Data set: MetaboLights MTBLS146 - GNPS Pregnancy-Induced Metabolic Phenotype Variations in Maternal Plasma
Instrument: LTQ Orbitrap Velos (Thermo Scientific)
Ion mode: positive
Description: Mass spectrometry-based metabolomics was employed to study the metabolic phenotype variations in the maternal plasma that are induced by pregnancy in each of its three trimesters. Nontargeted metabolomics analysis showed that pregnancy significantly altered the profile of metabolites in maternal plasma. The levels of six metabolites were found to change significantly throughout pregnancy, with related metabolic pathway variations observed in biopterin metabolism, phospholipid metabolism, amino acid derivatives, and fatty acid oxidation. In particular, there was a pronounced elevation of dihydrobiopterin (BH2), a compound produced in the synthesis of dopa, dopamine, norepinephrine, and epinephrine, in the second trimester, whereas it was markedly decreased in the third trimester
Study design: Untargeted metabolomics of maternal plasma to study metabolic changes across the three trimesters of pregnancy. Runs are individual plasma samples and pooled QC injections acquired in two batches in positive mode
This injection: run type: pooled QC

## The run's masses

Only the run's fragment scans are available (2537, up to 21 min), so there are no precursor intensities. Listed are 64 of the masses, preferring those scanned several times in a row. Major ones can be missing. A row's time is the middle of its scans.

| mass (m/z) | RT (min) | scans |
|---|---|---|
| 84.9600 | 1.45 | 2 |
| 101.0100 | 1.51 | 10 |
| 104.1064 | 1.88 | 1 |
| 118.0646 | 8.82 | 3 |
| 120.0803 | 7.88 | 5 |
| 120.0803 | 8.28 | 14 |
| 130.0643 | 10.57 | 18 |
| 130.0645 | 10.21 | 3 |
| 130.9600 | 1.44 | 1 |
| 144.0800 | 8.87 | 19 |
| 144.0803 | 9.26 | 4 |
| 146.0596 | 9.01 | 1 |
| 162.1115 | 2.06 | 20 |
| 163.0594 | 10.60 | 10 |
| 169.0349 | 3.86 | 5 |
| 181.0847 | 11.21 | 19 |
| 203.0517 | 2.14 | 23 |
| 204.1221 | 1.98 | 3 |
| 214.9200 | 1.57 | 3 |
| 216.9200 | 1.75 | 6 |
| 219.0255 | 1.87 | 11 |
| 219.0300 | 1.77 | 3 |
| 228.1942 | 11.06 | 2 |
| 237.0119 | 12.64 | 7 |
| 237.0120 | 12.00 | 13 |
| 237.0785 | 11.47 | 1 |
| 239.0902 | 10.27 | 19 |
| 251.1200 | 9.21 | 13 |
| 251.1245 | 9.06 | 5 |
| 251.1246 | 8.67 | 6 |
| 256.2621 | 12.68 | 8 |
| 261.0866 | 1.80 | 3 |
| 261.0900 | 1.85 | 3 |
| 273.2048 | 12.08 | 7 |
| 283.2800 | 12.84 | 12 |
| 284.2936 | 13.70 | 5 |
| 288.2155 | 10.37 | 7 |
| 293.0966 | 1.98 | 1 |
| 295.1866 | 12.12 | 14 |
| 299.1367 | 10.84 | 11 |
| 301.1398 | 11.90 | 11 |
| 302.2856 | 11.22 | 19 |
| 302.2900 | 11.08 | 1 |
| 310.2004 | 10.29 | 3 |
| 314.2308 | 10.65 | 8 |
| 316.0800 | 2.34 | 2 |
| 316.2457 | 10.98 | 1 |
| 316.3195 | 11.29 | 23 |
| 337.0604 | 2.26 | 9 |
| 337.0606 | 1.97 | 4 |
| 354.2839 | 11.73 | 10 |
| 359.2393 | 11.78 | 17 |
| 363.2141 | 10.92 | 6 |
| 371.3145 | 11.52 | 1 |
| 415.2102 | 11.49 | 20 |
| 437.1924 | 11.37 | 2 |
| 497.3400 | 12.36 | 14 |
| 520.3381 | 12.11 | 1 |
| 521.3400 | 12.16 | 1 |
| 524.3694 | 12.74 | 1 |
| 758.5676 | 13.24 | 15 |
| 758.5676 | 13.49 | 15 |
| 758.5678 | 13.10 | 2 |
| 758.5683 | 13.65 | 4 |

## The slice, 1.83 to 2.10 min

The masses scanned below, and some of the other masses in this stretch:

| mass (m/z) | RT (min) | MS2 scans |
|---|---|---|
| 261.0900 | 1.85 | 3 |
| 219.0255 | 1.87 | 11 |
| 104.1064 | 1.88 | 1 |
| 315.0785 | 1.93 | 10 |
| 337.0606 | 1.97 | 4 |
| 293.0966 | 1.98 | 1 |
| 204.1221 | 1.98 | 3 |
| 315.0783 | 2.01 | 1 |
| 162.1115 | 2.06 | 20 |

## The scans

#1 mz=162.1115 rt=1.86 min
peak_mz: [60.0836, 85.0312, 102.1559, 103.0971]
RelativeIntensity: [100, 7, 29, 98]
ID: Ion formula probably C7H16NO3+. This scan alone may not settle the call. Much of the strong signal is not assigned to this ion.

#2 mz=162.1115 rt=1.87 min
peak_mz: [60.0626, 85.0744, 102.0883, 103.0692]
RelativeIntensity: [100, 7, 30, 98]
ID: Ion formula probably C7H16NO3+. This scan alone may not settle the call. Much of the strong signal is not assigned to this ion.

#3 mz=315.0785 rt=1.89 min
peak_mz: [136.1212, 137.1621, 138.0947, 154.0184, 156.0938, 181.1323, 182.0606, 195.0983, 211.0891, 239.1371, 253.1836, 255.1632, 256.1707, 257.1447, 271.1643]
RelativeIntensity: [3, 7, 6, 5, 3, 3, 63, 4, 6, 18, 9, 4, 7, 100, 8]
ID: Ion formula probably C10H16N2NaO8+. This scan alone may not settle the call. Much of the strong signal is not assigned to this ion.

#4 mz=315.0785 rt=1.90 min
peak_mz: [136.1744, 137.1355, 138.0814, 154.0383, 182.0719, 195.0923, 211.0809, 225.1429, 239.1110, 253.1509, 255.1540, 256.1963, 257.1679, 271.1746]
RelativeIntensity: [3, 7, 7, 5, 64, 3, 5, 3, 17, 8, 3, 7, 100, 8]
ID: Ion formula probably C10H16N2NaO8+. This scan alone may not settle the call. Much of the strong signal is not assigned to this ion.

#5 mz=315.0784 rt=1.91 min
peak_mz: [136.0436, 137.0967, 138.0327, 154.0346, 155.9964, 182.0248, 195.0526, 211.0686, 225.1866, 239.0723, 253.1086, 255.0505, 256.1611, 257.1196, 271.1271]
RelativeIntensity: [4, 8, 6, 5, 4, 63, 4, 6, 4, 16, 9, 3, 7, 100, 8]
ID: Ion formula probably C10H16N2NaO8+. This scan alone may not settle the call. Much of the strong signal is not assigned to this ion.

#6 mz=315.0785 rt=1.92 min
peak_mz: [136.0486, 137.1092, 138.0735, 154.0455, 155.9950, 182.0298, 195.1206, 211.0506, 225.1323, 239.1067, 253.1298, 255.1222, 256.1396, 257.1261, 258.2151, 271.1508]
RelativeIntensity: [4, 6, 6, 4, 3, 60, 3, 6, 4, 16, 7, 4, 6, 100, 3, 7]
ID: Ion formula probably C10H16N2NaO8+. This scan alone may not settle the call. Much of the strong signal is not assigned to this ion.

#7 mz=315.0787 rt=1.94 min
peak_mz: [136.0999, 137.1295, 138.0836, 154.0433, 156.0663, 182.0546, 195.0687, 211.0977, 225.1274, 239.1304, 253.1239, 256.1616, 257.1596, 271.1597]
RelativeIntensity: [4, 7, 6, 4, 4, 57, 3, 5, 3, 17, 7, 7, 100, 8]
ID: Ion formula probably C10H16N2NaO8+. This scan alone may not settle the call. Much of the strong signal is not assigned to this ion.

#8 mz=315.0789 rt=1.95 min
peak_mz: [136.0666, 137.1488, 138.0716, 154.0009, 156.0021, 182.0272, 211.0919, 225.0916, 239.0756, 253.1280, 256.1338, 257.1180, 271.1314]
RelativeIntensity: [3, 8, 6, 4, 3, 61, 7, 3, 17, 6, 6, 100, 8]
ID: The ion is C10H16N2NaO8+. This scan alone may not settle the call. Much of the strong signal is not assigned to this ion.

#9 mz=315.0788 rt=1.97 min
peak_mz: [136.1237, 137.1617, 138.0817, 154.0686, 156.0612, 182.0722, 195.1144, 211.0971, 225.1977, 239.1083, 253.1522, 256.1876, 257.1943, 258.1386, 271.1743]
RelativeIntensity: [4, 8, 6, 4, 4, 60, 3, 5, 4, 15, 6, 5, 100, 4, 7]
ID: The ion is C10H16N2NaO8+. This scan alone may not settle the call. Much of the strong signal is not assigned to this ion.

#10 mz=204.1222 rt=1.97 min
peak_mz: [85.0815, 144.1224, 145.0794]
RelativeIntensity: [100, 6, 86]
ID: Ion formula probably C9H18NO4+. This scan alone may not settle the call. Much of the strong signal is not assigned to this ion.

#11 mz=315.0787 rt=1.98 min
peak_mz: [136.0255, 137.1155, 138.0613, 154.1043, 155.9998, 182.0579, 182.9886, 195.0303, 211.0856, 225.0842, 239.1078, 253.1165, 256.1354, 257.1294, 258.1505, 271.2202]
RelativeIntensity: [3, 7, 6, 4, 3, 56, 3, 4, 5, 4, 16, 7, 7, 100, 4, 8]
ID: The ion is C10H16N2NaO8+. This scan alone may not settle the call. Much of the strong signal is not assigned to this ion.

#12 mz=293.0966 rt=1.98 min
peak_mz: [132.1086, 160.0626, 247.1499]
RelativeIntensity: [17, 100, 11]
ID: Likely EDTA, O=C(O)CN(CCN(CC(=O)O)CC(=O)O)CC(=O)O (C10H16N2O8, [M+H]+). This scan alone may not settle the call.
Chance of each structure for C10H16N2O8 [M+H]+: EDTA, O=C(O)CN(CCN(CC(=O)O)CC(=O)O)CC(=O)O: 73% | not listed: 27%

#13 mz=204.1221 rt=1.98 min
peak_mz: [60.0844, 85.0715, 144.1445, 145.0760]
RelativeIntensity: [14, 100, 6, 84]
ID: The ion is C9H18NO4+. This scan alone may not settle the call. Much of the strong signal is not assigned to this ion.

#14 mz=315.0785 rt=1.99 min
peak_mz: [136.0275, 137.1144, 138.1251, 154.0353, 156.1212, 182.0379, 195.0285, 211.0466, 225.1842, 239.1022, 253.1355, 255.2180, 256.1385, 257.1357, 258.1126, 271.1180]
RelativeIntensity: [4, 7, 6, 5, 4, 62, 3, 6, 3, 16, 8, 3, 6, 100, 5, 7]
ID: Ion formula probably C10H16N2NaO8+. This scan alone may not settle the call. Much of the strong signal is not assigned to this ion.

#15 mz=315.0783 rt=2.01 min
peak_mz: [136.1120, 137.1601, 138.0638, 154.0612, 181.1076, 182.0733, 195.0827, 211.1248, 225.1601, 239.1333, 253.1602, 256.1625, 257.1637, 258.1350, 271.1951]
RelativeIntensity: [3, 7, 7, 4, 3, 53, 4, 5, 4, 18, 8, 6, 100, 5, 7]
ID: Ion formula probably C10H16N2NaO8+. This scan alone may not settle the call. Much of the strong signal is not assigned to this ion.

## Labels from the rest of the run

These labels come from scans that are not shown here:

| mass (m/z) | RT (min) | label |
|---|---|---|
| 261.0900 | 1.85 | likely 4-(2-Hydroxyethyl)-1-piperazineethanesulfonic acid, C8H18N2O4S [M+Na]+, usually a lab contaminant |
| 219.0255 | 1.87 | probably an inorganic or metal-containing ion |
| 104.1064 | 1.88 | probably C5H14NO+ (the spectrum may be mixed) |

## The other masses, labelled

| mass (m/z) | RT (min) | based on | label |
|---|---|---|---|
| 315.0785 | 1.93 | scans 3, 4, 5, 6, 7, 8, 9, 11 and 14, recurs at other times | tentatively C10H16N2NaO8+ (the spectrum may be mixed) (perhaps background, or a peak's tail) |
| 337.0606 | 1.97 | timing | probably [M+2Na-H]+ of the molecule that gives 293.0966 (likely EDTA), usually a lab contaminant |
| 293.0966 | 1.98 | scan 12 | likely EDTA, C10H16N2O8 [M+H]+, usually a lab contaminant |
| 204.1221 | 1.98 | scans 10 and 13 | tentatively C9H18NO4+ (the spectrum may be mixed) |
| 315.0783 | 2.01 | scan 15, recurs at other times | tentatively C10H16N2NaO8+ (the spectrum may be mixed) (perhaps background, or a peak's tail) |
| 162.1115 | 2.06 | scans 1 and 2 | tentatively C7H16NO3+ (the spectrum may be mixed) |

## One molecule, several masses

- At 1.98 min, 2 masses probably come from one molecule, likely EDTA (C10H16N2O8), usually a lab contaminant: 293.0966 [M+H]+ and 337.0606 [M+2Na-H]+.